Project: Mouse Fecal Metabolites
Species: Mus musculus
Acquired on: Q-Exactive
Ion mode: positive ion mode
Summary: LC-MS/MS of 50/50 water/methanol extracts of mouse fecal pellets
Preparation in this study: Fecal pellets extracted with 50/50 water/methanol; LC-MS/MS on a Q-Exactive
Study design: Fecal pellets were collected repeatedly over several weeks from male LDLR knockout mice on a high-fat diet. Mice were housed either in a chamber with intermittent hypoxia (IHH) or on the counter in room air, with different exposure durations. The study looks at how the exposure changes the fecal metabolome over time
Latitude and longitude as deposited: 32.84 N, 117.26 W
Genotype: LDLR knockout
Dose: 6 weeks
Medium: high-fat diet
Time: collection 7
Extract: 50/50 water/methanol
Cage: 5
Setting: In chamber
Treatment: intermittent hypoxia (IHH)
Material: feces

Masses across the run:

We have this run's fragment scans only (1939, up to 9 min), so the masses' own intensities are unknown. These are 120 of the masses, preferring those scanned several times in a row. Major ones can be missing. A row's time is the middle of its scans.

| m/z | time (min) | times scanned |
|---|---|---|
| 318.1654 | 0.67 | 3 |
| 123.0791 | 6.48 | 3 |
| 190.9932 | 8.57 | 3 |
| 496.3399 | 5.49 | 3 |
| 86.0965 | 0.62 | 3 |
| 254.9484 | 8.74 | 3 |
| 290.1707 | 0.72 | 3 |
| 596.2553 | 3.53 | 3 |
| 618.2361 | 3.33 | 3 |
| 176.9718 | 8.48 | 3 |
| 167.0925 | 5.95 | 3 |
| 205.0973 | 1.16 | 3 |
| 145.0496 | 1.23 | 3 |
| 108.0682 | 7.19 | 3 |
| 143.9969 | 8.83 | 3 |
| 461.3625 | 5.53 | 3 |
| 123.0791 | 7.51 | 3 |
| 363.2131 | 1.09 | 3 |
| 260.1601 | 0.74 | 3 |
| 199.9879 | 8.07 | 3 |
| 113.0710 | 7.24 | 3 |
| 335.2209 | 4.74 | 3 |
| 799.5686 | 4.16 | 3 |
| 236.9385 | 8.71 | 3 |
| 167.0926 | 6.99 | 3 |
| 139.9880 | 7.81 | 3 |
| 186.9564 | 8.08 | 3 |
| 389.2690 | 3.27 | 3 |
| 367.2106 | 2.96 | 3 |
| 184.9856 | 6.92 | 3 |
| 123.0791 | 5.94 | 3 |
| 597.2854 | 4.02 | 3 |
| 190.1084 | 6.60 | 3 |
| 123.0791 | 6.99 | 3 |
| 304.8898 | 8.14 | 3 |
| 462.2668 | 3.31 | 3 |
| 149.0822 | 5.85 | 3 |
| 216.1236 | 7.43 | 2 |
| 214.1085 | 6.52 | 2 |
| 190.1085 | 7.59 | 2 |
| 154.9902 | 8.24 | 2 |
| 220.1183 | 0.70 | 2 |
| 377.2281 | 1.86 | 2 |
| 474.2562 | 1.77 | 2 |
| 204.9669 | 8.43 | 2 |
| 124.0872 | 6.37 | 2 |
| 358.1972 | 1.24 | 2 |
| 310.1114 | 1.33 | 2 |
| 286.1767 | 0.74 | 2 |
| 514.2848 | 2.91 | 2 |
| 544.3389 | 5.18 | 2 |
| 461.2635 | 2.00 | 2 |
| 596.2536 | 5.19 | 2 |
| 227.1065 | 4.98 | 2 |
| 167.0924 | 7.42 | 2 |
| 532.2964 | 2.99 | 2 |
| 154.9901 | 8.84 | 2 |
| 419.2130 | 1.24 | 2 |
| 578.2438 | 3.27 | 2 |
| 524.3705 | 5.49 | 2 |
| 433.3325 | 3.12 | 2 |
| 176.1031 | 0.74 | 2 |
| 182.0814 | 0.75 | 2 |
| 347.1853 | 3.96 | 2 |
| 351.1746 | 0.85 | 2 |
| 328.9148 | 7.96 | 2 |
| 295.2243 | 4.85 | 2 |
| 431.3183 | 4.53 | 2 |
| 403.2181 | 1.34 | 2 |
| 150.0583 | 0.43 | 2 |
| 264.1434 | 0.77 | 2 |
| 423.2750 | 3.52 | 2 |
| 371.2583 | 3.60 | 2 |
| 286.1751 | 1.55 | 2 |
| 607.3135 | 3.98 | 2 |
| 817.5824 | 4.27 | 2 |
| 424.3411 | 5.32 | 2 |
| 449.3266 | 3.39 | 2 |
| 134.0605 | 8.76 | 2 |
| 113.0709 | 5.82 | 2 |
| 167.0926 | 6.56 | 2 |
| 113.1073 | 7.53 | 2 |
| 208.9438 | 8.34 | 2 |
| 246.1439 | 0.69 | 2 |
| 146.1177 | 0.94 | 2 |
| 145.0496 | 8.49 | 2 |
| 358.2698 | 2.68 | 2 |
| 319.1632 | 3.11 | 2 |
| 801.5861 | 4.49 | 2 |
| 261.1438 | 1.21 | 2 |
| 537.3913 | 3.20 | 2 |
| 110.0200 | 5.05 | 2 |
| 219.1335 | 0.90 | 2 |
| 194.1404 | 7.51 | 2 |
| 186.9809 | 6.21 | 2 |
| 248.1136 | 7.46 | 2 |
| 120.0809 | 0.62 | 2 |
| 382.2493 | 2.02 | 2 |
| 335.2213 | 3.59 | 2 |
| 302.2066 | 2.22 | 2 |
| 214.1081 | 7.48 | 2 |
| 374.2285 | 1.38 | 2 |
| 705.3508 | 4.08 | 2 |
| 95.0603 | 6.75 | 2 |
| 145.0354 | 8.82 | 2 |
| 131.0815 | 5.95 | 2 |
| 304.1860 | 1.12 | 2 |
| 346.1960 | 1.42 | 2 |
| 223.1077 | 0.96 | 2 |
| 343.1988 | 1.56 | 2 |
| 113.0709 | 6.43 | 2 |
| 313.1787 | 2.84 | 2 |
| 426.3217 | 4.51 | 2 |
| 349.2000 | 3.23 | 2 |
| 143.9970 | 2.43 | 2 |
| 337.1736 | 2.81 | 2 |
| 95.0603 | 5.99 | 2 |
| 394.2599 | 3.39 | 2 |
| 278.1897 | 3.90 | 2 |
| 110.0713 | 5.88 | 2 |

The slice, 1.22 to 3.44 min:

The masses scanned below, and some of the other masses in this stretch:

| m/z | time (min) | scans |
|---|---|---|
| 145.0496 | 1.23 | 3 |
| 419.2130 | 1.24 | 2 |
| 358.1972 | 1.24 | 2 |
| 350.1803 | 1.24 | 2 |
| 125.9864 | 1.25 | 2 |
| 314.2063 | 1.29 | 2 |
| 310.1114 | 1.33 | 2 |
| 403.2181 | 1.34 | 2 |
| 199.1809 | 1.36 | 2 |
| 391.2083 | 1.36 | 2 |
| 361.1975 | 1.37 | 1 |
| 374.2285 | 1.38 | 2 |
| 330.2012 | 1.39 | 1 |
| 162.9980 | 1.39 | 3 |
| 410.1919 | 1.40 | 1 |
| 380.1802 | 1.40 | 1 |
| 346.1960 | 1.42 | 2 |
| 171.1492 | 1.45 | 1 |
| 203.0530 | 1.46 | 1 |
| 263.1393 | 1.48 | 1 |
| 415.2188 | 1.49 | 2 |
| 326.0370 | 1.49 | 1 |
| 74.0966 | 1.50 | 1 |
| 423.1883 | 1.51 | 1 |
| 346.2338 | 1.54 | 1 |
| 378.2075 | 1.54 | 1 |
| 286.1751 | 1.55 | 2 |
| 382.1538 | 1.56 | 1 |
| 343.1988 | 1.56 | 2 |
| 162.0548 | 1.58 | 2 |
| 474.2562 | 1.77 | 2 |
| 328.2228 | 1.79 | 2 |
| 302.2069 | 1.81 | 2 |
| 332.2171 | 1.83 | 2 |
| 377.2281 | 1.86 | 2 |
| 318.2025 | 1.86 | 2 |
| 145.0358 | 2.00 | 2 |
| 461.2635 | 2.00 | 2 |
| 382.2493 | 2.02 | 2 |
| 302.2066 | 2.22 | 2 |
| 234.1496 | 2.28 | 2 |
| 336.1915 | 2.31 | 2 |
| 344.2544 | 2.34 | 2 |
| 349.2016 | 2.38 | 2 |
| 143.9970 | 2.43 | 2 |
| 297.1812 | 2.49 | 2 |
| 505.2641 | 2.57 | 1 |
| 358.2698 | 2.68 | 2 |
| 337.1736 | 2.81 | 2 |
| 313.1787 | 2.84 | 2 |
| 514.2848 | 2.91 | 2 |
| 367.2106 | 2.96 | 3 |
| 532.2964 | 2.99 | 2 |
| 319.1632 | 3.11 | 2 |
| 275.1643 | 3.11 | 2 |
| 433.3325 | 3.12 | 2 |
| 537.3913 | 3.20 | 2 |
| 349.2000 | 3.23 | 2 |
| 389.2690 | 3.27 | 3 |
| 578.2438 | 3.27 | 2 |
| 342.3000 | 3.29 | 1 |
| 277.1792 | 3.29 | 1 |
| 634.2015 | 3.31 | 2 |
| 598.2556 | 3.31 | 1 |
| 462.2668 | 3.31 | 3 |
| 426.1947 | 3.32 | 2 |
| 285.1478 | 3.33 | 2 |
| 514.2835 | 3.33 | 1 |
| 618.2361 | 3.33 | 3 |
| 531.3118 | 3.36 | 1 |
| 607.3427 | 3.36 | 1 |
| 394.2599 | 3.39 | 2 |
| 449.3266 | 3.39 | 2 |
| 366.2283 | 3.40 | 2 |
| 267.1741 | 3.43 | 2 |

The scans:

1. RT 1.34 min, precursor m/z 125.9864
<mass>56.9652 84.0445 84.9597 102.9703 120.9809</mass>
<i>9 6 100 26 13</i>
Probably not a sample metabolite as such: calcium adduct ion, CaC3H4NO2+. (p = 0.65)

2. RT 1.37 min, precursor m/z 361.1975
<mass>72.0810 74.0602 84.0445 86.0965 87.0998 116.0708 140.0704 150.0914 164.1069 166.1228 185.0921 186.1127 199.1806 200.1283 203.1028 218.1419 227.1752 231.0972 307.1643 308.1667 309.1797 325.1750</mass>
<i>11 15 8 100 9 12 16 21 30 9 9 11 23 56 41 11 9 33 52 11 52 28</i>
Ion C16H29N2O7+, likely [M+H]+ of C16H28N2O7; structure open. (p = 0.81).
Peak assignments:
  72.0810 = C4H10N+
  74.0602 = C3H8NO+
  84.0445 = C4H6NO+
  86.0965 = C5H12N+
  116.0708 = C5H10NO2+
  140.0704 = C7H10NO2+
  150.0914 = C9H12NO+
  164.1069 = C10H14NO+
  166.1228 = C10H16NO+
  185.0921 = C8H13N2O3+
  186.1127 = C9H16NO3+
  199.1806 = C11H23N2O+
  200.1283 = C10H18NO3+
  203.1028 = C8H15N2O4+
  218.1419 = C13H18N2O+•
  227.1752 = C12H23N2O2+
  231.0972 = C9H15N2O5+
  307.1643 = C16H23N2O4+ (loss of 3 H2O)
  325.1750 = C16H25N2O5+ (loss of 2 H2O)

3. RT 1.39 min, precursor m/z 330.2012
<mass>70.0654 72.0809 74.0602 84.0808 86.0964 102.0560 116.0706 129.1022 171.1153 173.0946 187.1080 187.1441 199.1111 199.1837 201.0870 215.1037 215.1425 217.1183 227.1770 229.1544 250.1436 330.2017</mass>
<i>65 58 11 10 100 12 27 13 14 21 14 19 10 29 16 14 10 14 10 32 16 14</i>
Ion C15H28N3O5+, likely [M+H]+ of C15H27N3O5; structure open. This scan alone may not settle the call. (p = 0.80).
Peak assignments:
  70.0654 = C4H8N+
  72.0809 = C4H10N+
  74.0602 = C3H8NO+
  84.0808 = C5H10N+
  86.0964 = C5H12N+
  102.0560 = C4H8NO2+
  116.0706 = C5H10NO2+
  129.1022 = C6H13N2O+
  173.0946 = C10H11N3+•
  187.1080 = C8H15N2O3+
  187.1441 = C9H19N2O2+
  199.1111 = C14H15O+
  201.0870 = C8H13N2O4+
  215.1037 = C9H15N2O4+
  215.1425 = C13H17N3+•
  217.1183 = C9H17N2O4+
  227.1770 = C12H23N2O2+
  229.1544 = C11H21N2O3+
  250.1436 = C14H20NO3+
  330.2017 = precursor

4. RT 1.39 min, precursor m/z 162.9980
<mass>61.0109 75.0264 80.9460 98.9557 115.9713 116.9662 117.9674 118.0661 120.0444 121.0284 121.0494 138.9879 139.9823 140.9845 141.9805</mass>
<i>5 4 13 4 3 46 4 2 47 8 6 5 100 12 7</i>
Likely inorganic or metal-containing ion. (p = 0.80)

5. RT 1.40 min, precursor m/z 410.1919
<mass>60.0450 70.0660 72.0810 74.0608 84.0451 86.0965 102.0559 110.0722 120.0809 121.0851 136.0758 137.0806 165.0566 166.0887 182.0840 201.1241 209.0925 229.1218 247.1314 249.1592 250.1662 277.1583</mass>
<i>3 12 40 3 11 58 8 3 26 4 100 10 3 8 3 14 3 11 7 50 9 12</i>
Ion C19H28N3O7+, likely [M+H]+ of C19H27N3O7; structure open. (p = 0.96). Class: Polypeptides.
Peak assignments:
  70.0660 = C4H8N+
  72.0810 = C4H10N+
  84.0451 = C4H6NO+
  86.0965 = C5H12N+
  102.0559 = C4H8NO2+
  120.0809 = C8H10N+
  136.0758 = C8H10NO+
  201.1241 = C9H17N2O3+
  229.1218 = C15H17O2+
  249.1592 = C14H21N2O2+
  250.1662 = C11H24NO5+
  277.1583 = C18H19N3+•
Chance of each structure for C19H27N3O7 [M+H]+:
  Leu-Tyr-Asp, CC(C)CC(N)C(=O)NC(Cc1ccc(O)cc1)C(=O)NC(CC(=O)O)C(=O)O (25%)
  Ile-Tyr-Asp, CCC(C)C(N)C(=O)NC(Cc1ccc(O)cc1)C(=O)NC(CC(=O)O)C(=O)O (6%)
  not listed (69%)

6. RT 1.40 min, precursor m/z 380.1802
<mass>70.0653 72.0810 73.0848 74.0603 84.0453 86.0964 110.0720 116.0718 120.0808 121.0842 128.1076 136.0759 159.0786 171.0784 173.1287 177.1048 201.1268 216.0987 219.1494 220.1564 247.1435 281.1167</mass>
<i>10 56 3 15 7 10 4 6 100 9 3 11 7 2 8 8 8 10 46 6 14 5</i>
Likely Val-Phe-Asp, CC(C)C(N)C(=O)NC(Cc1ccccc1)C(=O)NC(CC(=O)O)C(=O)O or a close isomer (C18H25N3O6, [M+H]+). (p = 0.71). Class: Polypeptides.
Peak assignments:
  70.0653 = C4H8N+
  72.0810 = C4H10N+
  74.0603 = C3H8NO+
  84.0453 = C4H6NO+
  86.0964 = C5H12N+
  110.0720 = C5H8N3+
  120.0808 = C8H10N+
  136.0759 = C8H10NO+
  173.1287 = C8H17N2O2+
  201.1268 = C14H17O+
  216.0987 = C8H14N3O4+
  219.1494 = C13H19N2O+
  247.1435 = C14H19N2O2+

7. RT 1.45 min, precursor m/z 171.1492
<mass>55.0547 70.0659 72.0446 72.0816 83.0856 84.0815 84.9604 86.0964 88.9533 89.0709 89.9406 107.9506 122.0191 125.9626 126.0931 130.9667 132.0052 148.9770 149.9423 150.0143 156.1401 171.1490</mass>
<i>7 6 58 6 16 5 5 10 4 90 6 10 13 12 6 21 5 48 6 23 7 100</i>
[M+H]+ of C9H18N2O; a weak lead is 3-Cyclohexyl-1,1-dimethylurea, CN(C)C(=O)NC1CCCCC1 or something close to it. (p = 0.62).
Peak assignments:
  55.0547 = C4H7+
  70.0659 = C4H8N+
  72.0446 = C3H6NO+ (loss of C6H13N)
  72.0816 = C4H10N+ (loss of C5H9NO)
  83.0856 = C6H11+ (loss of C3H8N2O)
  84.0815 = C5H10N+ (loss of C4H9NO)
  86.0964 = C5H12N+ (loss of C4H7NO)
  89.0709 = C3H9N2O+ (loss of C6H10)
  171.1490 = precursor
Chance of each structure for C9H18N2O [M+H]+:
  3-Cyclohexyl-1,1-dimethylurea, CN(C)C(=O)NC1CCCCC1 (42%)
  not listed (58%)

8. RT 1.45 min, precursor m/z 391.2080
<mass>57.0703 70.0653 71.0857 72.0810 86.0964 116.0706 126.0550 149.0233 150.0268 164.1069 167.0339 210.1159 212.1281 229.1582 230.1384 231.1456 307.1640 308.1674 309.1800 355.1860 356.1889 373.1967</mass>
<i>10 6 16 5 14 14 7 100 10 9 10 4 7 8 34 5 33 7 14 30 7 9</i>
Ion C17H31N2O8+, likely [M+H]+ of C17H30N2O8; structure open. (p = 0.91). Class: Carboxylic acids and derivatives. This scan alone may not settle the call.
Peak assignments:
  57.0703 = C4H9+
  70.0653 = C4H8N+
  71.0857 = C5H11+
  72.0810 = C4H10N+
  86.0964 = C5H12N+
  116.0706 = C5H10NO2+
  126.0550 = C6H8NO2+
  149.0233 = C8H5O3+
  164.1069 = C10H14NO+
  167.0339 = C8H7O4+
  212.1281 = C11H18NO3+
  229.1582 = C16H21O+
  230.1384 = C11H20NO4+
  307.1640 = C16H23N2O4+
  309.1800 = C16H25N2O4+
  355.1860 = C17H27N2O6+ (loss of 2 H2O)
  373.1967 = C17H29N2O7+ (loss of H2O)
Chance of each structure for C17H30N2O8 [M+H]+:
  CC(C)CC(NCC(=O)C(O)C(O)C(O)CO)C(=O)N1CCCC1C(=O)O (in silico) (13%)
  not listed (87%)

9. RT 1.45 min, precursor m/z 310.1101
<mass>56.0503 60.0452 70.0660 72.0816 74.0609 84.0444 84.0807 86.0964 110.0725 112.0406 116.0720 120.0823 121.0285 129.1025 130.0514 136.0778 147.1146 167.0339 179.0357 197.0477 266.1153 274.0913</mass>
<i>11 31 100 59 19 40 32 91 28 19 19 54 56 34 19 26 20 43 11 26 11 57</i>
By mass alone: 86.0964 C5H12N+, 84.0807 C5H10N+, 84.0444 C4H6NO+, 74.0609 C3H8NO+, 72.0816 C4H10N+, 70.0660 C4H8N+, 60.0452 C2H6NO+, 56.0503 C3H6N+. Often a marker: 86.0964 (leucine or isoleucine immonium), 84.0807 (lysine or pipecolate immonium), 84.0444 (glutamate or glutamine fragment); isomers are possible. No formula scored well. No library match.

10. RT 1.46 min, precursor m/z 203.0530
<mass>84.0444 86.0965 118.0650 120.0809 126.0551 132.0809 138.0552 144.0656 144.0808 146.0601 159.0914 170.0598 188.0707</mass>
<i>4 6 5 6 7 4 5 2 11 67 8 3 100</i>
Ion formula probably C6H12NaO6+. The call may need more than this one scan. Some main peaks are unassigned, so the spectrum may be mixed.

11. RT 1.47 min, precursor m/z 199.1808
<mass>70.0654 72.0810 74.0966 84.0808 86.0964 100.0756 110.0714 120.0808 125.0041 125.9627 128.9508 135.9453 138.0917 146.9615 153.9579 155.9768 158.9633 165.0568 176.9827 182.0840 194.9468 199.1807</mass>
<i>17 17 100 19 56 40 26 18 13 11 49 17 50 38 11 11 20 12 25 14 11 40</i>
Ion C11H23N2O+, likely [M+H]+ of C11H22N2O; structure open.

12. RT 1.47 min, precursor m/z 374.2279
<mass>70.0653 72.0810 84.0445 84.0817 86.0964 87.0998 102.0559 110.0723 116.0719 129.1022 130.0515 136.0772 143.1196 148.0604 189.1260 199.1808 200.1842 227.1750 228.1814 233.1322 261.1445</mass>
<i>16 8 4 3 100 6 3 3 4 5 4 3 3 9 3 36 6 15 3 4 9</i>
[M+H]+ of C17H31N3O6; a weak lead is Ile-Ile-Glu, CCC(C)C(N)C(=O)NC(C(=O)NC(CCC(=O)O)C(=O)O)C(C)CC or something close to it. (p = 0.51).
Peak assignments:
  70.0653 = C4H8N+
  72.0810 = C4H10N+
  84.0445 = C4H6NO+
  86.0964 = C5H12N+
  129.1022 = C6H13N2O+
  148.0604 = C5H10NO4+
  199.1808 = C11H23N2O+
  227.1750 = C12H23N2O2+
  261.1445 = C11H21N2O5+
Chance of each structure for C17H31N3O6 [M+H]+:
  Ile-Ile-Glu, CCC(C)C(N)C(=O)NC(C(=O)NC(CCC(=O)O)C(=O)O)C(C)CC (16%)
  Leu-Leu-Glu, CC(C)CC(N)C(=O)NC(CC(C)C)C(=O)NC(CCC(=O)O)C(=O)O (10%)
  Ile-Leu-Glu, CCC(C)C(N)C(=O)NC(CC(C)C)C(=O)NC(CCC(=O)O)C(=O)O (7%)
  Leu-Ile-Glu, CCC(C)C(NC(=O)C(N)CC(C)C)C(=O)NC(CCC(=O)O)C(=O)O (5%)
  not listed (62%)

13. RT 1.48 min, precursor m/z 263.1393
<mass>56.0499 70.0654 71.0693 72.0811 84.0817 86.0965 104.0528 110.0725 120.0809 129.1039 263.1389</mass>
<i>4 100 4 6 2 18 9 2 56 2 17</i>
[M+H]+ of C14H18N2O3; a weak lead is Prolylyphenylalanine, O=C(O)C(Cc1ccccc1)NC(=O)C1CCCN1 or something close to it. (p = 0.70). Class: Carboxylic acids and derivatives.
Peak assignments:
  70.0654 = C4H8N+
  72.0811 = C4H10N+
  86.0965 = C5H12N+
  120.0809 = C8H10N+
  263.1389 = precursor

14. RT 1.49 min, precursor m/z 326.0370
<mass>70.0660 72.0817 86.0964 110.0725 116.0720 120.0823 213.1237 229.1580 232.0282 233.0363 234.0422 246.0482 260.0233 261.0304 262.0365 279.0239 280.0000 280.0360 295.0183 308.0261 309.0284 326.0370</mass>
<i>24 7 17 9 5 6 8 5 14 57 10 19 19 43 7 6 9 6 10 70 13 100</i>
Likely Urothion, CSc1c(C(O)CO)sc2nc3nc(N)[nH]c(=O)c3nc12 (C11H11N5O3S2, [M+H]+). (p = 0.77). Class: Pteridines and derivatives.
Peak assignments:
  70.0660 = C4H8N+
  232.0282 = C9H6N5OS+ (loss of C2H6O2S)
  233.0363 = C9H7N5OS+•
  260.0233 = C10H6N5O2S+
  261.0304 = C10H7N5O2S+•
  295.0183 = C10H9N5O2S2+•
  308.0261 = C11H10N5O2S2+ (loss of H2O)
  326.0370 = precursor
Chance of each structure for C11H11N5O3S2 [M+H]+:
  Urothion, CSc1c(C(O)CO)sc2nc3nc(N)[nH]c(=O)c3nc12 (77%)
  not listed (23%)

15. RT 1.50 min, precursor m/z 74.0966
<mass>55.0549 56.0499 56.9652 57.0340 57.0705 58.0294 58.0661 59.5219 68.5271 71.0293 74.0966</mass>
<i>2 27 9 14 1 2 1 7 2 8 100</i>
Ion formula probably C4H12N+.

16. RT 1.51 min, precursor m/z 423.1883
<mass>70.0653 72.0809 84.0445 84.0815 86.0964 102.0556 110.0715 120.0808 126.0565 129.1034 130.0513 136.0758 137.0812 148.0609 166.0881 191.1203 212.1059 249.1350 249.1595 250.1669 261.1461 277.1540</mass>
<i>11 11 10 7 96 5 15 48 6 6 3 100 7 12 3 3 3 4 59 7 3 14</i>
Ion formula probably C19H27N4O7+. This ion alone may not settle the call. (p = 0.54).
Peak assignments:
  70.0653 = C4H8N+
  72.0809 = C4H10N+
  84.0445 = C4H6NO+
  84.0815 = C5H10N+
  86.0964 = C5H12N+
  102.0556 = C4H8NO2+
  110.0715 = C5H8N3+
  120.0808 = C8H10N+
  129.1034 = C6H13N2O+
  136.0758 = C8H10NO+
  148.0609 = C5H10NO4+
  249.1595 = C14H21N2O2+
  277.1540 = C15H21N2O3+

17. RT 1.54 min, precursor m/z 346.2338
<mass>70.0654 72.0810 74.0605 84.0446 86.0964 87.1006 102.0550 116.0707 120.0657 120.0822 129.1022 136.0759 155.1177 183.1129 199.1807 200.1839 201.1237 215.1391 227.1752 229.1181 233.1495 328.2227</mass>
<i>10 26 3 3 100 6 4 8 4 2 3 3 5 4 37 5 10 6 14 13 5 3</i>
[M+H]+ of C16H31N3O5; a weak lead is Leu-Thr-Ile, CCC(C)C(NC(=O)C(NC(=O)C(N)CC(C)C)C(C)O)C(=O)O or something close to it. (p = 0.51). Class: Polypeptides.
Peak assignments:
  70.0654 = C4H8N+
  72.0810 = C4H10N+
  86.0964 = C5H12N+
  102.0550 = C4H8NO2+
  116.0707 = C5H10NO2+
  120.0657 = C4H10NO3+
  155.1177 = C8H15N2O+
  199.1807 = C11H23N2O+
  201.1237 = C9H17N2O3+
  215.1391 = C10H19N2O3+
  227.1752 = C12H23N2O2+
  229.1181 = C10H17N2O4+
  233.1495 = C10H21N2O4+

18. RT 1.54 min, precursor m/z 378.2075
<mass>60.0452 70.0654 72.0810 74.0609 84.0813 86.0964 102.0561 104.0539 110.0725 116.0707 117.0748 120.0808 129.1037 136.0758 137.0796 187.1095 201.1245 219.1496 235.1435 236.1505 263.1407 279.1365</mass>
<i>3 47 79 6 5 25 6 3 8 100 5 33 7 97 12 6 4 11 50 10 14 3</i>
By mass alone: 120.0808 C8H10N+, 116.0707 C5H10NO2+, 102.0561 C4H8NO2+, 86.0964 C5H12N+, 84.0813 C5H10N+, 74.0609 C3H8NO+, 72.0810 C4H10N+, 70.0654 C4H8N+. Often a marker: 120.0808 (phenylalanine immonium), 86.0964 (leucine or isoleucine immonium), 70.0654 (proline immonium); isomers are possible. No formula scored well. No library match.

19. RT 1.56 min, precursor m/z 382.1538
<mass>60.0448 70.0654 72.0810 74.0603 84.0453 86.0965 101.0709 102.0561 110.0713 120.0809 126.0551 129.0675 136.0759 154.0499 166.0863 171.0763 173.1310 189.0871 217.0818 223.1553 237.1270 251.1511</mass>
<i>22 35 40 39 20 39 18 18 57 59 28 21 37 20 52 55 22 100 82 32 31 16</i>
By mass alone: 171.0763 C7H11N2O3+, 120.0809 C8H10N+, 102.0561 C4H8NO2+, 101.0709 C4H9N2O+, 86.0965 C5H12N+, 84.0453 C4H6NO+, 74.0603 C3H8NO+, 72.0810 C4H10N+, 70.0654 C4H8N+, 60.0448 C2H6NO+. Often a marker: 120.0809 (phenylalanine immonium), 86.0965 (leucine or isoleucine immonium), 84.0453 (glutamate or glutamine fragment); isomers are possible. No formula scored well. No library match.

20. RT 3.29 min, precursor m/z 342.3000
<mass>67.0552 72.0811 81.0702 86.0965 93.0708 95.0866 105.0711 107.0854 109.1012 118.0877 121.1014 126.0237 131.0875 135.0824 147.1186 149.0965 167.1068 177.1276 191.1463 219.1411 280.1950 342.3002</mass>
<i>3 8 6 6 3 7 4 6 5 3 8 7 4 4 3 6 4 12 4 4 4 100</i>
Ion formula probably C20H40NO3+. (p = 0.73).
Peak assignments:
  67.0552 = C5H7+
  72.0811 = C4H10N+
  81.0702 = C6H9+
  86.0965 = C5H12N+
  93.0708 = C7H9+
  95.0866 = C7H11+
  107.0854 = C8H11+
  109.1012 = C8H13+
  121.1014 = C9H13+
  149.0965 = C10H13O+
  167.1068 = C10H15O2+
  177.1276 = C12H17O+
  342.3002 = precursor

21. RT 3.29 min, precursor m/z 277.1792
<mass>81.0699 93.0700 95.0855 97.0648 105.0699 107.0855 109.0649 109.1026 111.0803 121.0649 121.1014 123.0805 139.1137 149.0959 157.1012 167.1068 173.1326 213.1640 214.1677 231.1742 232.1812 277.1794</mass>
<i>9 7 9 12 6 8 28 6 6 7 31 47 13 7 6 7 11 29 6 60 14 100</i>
[M+H]+ of C17H24O3; best candidate, uncertain: 13-Keto-8(14)-Podocarpen-18-oic acid, CC1(C(=O)O)CCCC2(C)C3CCC(=O)C=C3CCC12. (p = 0.61).
Peak assignments:
  81.0699 = C6H9+
  93.0700 = C7H9+
  95.0855 = C7H11+
  97.0648 = C6H9O+
  105.0699 = C8H9+
  107.0855 = C8H11+
  109.0649 = C7H9O+
  111.0803 = C7H11O+
  121.0649 = C8H9O+
  121.1014 = C9H13+
  123.0805 = C8H11O+
  149.0959 = C10H13O+
  157.1012 = C12H13+
  167.1068 = C10H15O2+
  173.1326 = C13H17+
  213.1640 = C16H21+ (loss of CH2O2 + H2O)
  231.1742 = C16H23O+ (loss of CH2O2)
  232.1812 = C16H24O+•
  277.1794 = precursor
Chance of each structure for C17H24O3 [M+H]+:
  13-Keto-8(14)-Podocarpen-18-oic acid, CC1(C(=O)O)CCCC2(C)C3CCC(=O)C=C3CCC12 (61%)
  CC1(C(=O)O)CCC2C(CCC3=CC(=O)CCC32C)C1 (4%)
  CC(C)=C1CC(C)(C(=O)O)C23CCCC12CC(=O)CC3 (3%)
  not listed (32%)

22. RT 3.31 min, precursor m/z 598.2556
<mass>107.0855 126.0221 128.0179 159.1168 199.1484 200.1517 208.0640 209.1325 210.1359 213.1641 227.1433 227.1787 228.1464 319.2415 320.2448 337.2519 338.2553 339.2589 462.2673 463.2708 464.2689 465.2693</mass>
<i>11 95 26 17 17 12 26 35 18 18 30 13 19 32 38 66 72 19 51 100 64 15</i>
By mass alone: 159.1168 C12H15+, 107.0855 C8H11+. No formula scored well. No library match.

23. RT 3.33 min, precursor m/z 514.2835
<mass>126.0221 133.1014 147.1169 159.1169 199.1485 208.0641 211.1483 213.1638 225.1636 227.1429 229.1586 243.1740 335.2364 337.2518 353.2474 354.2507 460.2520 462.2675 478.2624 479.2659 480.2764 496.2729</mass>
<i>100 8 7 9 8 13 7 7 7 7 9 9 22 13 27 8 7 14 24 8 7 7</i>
[M+H]+ of C26H43NO7S; best candidate, uncertain: 7-oxo-taurodeoxycholate, CC(CCC(=O)NCCS(=O)(=O)O)C1CCC2C3C(=O)CC4CC(O)CCC4(C)C3CC(O)C12C. (p = 0.50). Class: Steroids and steroid derivatives.
Peak assignments:
  126.0221 = C2H8NO3S+
  133.1014 = C10H13+
  147.1169 = C11H15+
  159.1169 = C12H15+
  199.1485 = C15H19+
  208.0641 = C7H14NO4S+
  211.1483 = C16H19+
  213.1638 = C16H21+
  225.1636 = C17H21+
  227.1429 = C16H19O+
  229.1586 = C16H21O+
  243.1740 = C17H23O+
  335.2364 = C24H31O+
  337.2518 = C24H33O+
  353.2474 = C24H33O2+
  460.2520 = C26H38NO4S+ (loss of 3 H2O)
  478.2624 = C26H40NO5S+ (loss of 2 H2O)
  496.2729 = C26H42NO6S+ (loss of H2O)
Chance of each structure for C26H43NO7S [M+H]+:
  7-oxo-taurodeoxycholate, CC(CCC(=O)NCCS(=O)(=O)O)C1CCC2C3C(=O)CC4CC(O)CCC4(C)C3CC(O)C12C (50%)
  not listed (50%)

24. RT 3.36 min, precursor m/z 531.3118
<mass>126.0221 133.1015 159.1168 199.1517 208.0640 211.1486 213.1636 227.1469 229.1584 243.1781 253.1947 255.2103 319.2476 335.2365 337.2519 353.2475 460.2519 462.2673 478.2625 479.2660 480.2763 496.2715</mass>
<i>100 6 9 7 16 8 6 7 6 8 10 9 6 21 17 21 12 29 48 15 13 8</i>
Elutes with scan 23, and the two masses fit one molecule, C26H43NO7S, as [M+H]+ there and [M+NH4]+ here. So this ion is probably C26H47N2O7S+.
Peak assignments:
  126.0221 = C2H8NO3S+
  133.1015 = C10H13+
  159.1168 = C12H15+
  199.1517 = C12H23S+
  208.0640 = C7H14NO4S+
  211.1486 = C16H19+
  213.1636 = C16H21+
  227.1469 = C13H23OS+
  229.1584 = C16H21O+
  243.1781 = C14H27OS+
  253.1947 = C19H25+
  255.2103 = C19H27+
  460.2519 = C26H38NO4S+
  478.2625 = C26H40NO5S+ (loss of 2 H2O + NH3)
  496.2715 = C26H42NO6S+ (loss of H2O + NH3)
Chance of each structure for C26H43NO7S [M+NH4]+:
  CC(CCC(=O)NCCS(=O)(=O)O)C1CCC2C3C(=O)C(O)C4CC(O)CCC4(C)C3CCC12C (in silico) (14%)
  not listed (86%)

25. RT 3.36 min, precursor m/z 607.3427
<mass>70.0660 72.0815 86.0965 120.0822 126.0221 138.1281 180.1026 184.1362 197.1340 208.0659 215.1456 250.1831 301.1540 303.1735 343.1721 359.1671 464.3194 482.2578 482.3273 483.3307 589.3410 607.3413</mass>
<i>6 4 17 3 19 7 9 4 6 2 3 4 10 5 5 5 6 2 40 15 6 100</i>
By mass alone: 138.1281 C9H16N+, 86.0965 C5H12N+, 72.0815 C4H10N+, 70.0660 C4H8N+. Often a marker: 86.0965 (leucine or isoleucine immonium), 70.0660 (proline immonium); isomers are possible. No formula scored well. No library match.

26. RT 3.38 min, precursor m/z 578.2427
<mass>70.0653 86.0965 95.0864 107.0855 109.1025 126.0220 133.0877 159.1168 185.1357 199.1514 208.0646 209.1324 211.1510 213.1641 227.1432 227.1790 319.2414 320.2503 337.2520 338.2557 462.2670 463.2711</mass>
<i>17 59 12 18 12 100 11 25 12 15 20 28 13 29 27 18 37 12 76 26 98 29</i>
[M+H-H2O]+ of C26H45NO10S2; a weak lead is 3-Sulfocholyltaurine, CC(CCC(=O)NCCS(=O)(=O)O)C1CCC2C3C(O)CC4CC(OS(=O)(=O)O)CCC4(C)C3CC(O)C12C or something close to it. (p = 0.52). Class: Steroids and steroid derivatives.
Peak assignments:
  70.0653 = C4H8N+
  86.0965 = C5H12N+
  95.0864 = C7H11+
  107.0855 = C8H11+
  126.0220 = C2H8NO3S+
  133.0877 = C9H11N+•
  159.1168 = C12H15+
  185.1357 = C11H21S+
  199.1514 = C12H23S+
  208.0646 = C7H14NO4S+
  209.1324 = C16H17+
  211.1510 = C13H23S+
  213.1641 = C16H21+
  227.1432 = C16H19O+
  227.1790 = C17H23+
  319.2414 = C24H31+
  320.2503 = C24H32+•
  337.2520 = C24H33O+
  462.2670 = C22H40NO9+
Chance of each structure:
  3-Sulfocholyltaurine, CC(CCC(=O)NCCS(=O)(=O)O)C1CCC2C3C(O)CC4CC(OS(=O)(=O)O)CCC4(C)C3CC(O)C12C as [M+H-H2O]+ (20%)
  CC(CCC(=O)NCCS(=O)(=O)O)C1CCC2C3C(OS(=O)(=O)O)CC4CC(O)CCC4(C)C3CC(O)C12C as [M+H-H2O]+ (7%)
  CC(CCC(=O)NCCS(=O)(=O)O)C1CCC2C3C(O)C=C4CC(OS(=O)(=O)O)CCC4(C)C3CCC12C as [M+H]+ (6%)
  not listed (67%)

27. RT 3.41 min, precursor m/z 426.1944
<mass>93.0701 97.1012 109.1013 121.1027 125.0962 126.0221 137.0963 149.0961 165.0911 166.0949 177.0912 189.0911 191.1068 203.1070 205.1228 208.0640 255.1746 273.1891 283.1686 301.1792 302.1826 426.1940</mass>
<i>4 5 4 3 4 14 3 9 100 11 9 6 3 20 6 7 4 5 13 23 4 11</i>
Ion C21H32NO6S+, likely [M+H]+ of C21H31NO6S; structure open. (p = 0.83).
Peak assignments:
  97.1012 = C7H13+
  109.1013 = C8H13+
  126.0221 = C2H8NO3S+
  149.0961 = C10H13O+
  165.0911 = C10H13O2+
  177.0912 = C11H13O2+
  189.0911 = C12H13O2+
  203.1070 = C13H15O2+
  205.1228 = C13H17O2+
  208.0640 = C7H14NO4S+
  273.1891 = C15H29O2S+
  283.1686 = C19H23O2+
  301.1792 = C19H25O3+
  426.1940 = precursor

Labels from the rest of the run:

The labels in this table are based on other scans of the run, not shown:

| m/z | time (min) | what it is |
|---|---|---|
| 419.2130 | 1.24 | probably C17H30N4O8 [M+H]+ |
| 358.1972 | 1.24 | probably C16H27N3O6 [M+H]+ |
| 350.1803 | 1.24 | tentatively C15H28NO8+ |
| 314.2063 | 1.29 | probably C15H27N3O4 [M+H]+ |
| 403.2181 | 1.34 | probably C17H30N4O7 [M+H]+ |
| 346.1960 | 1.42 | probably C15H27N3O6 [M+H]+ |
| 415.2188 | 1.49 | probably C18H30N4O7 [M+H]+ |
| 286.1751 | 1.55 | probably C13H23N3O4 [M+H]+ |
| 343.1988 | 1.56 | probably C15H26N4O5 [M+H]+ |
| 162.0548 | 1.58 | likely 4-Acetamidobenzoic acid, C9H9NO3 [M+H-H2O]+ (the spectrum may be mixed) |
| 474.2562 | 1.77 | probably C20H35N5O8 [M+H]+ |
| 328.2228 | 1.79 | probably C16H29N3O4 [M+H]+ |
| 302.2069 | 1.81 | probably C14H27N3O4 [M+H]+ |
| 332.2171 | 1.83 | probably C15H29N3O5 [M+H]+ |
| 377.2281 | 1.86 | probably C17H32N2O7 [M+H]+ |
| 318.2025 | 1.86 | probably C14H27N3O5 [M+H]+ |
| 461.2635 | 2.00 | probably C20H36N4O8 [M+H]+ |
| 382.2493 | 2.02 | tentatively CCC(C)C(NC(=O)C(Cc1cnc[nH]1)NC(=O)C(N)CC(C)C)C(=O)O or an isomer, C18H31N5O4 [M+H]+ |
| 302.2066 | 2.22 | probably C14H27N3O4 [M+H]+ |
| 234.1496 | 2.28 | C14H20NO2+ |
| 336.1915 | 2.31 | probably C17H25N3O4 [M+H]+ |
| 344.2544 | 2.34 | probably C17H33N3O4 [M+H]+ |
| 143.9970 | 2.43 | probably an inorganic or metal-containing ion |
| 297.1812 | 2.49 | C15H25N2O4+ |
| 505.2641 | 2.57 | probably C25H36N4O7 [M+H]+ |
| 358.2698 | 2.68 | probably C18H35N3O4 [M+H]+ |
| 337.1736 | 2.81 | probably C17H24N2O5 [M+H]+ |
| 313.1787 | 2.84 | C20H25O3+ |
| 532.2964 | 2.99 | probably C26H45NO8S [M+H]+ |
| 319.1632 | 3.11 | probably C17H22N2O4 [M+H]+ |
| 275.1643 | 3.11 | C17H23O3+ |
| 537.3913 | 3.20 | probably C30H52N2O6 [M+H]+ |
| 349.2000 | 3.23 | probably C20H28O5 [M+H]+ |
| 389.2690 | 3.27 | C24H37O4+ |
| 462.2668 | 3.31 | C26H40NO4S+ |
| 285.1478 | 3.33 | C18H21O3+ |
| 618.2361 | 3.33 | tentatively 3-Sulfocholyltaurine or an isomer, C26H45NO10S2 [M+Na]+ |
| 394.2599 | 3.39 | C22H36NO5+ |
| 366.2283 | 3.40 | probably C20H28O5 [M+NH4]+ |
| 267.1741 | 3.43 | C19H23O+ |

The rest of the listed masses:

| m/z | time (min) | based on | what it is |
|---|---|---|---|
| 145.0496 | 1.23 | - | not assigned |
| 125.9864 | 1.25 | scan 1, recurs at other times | probably a calcium adduct ion (perhaps background, or a peak's tail) |
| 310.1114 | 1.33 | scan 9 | not assigned |
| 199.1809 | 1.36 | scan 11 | probably C11H22N2O [M+H]+ |
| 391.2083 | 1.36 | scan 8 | probably C17H30N2O8 [M+H]+ |
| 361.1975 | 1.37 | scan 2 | probably C16H28N2O7 [M+H]+ |
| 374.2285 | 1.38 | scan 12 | tentatively Ile-Ile-Glu or an isomer, C17H31N3O6 [M+H]+ |
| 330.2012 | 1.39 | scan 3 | probably C15H27N3O5 [M+H]+ |
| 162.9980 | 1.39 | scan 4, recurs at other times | probably an inorganic or metal-containing ion (perhaps background, or a peak's tail) |
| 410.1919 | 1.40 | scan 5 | probably C19H27N3O7 [M+H]+ |
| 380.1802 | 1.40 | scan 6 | likely Val-Phe-Asp or an isomer, C18H25N3O6 [M+H]+ |
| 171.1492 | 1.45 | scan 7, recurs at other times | tentatively 3-Cyclohexyl-1,1-dimethylurea or an isomer, C9H18N2O [M+H]+ (perhaps background, or a peak's tail) |
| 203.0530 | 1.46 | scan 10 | tentatively C6H12NaO6+ (the spectrum may be mixed) |
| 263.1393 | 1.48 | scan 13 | tentatively Prolylyphenylalanine or an isomer, C14H18N2O3 [M+H]+ |
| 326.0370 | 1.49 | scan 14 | likely Urothion, C11H11N5O3S2 [M+H]+ |
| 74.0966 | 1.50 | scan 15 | tentatively C4H12N+ |
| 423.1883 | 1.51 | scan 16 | tentatively C19H27N4O7+ |
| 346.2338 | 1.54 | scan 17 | tentatively Leu-Thr-Ile or an isomer, C16H31N3O5 [M+H]+ |
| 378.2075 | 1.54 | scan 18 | not assigned |
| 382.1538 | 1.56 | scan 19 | not assigned |
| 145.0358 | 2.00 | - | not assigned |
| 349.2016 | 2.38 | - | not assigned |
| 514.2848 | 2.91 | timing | probably [M+H-H2O]+ of the molecule that gives 532.2964 (C26H45NO8S) |
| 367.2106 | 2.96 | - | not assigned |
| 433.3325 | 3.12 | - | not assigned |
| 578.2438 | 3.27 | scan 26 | tentatively 3-Sulfocholyltaurine or an isomer, C26H45NO10S2 [M+H-H2O]+ |
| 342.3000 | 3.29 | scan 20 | tentatively C20H40NO3+ |
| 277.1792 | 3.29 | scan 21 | tentatively 13-Keto-8(14)-Podocarpen-18-oic acid, C17H24O3 [M+H]+ |
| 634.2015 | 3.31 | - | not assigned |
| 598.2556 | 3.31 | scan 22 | not assigned |
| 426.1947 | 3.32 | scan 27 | probably C21H31NO6S [M+H]+ |
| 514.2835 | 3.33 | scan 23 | tentatively 7-oxo-taurodeoxycholate, C26H43NO7S [M+H]+ |
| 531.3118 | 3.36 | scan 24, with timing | probably [M+NH4]+ of the molecule that gives 514.2835 (tentatively 7-oxo-taurodeoxycholate) |
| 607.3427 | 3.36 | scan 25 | not assigned |
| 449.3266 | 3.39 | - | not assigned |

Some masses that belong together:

- At 2.99 min, 2 masses probably come from one molecule, C26H45NO8S: 532.2964 [M+H]+ and 514.2848 [M+H-H2O]+.
- At 3.33 min, 2 masses probably come from one molecule, tentatively 7-oxo-taurodeoxycholate (C26H43NO7S): 514.2835 [M+H]+ and 531.3118 [M+NH4]+.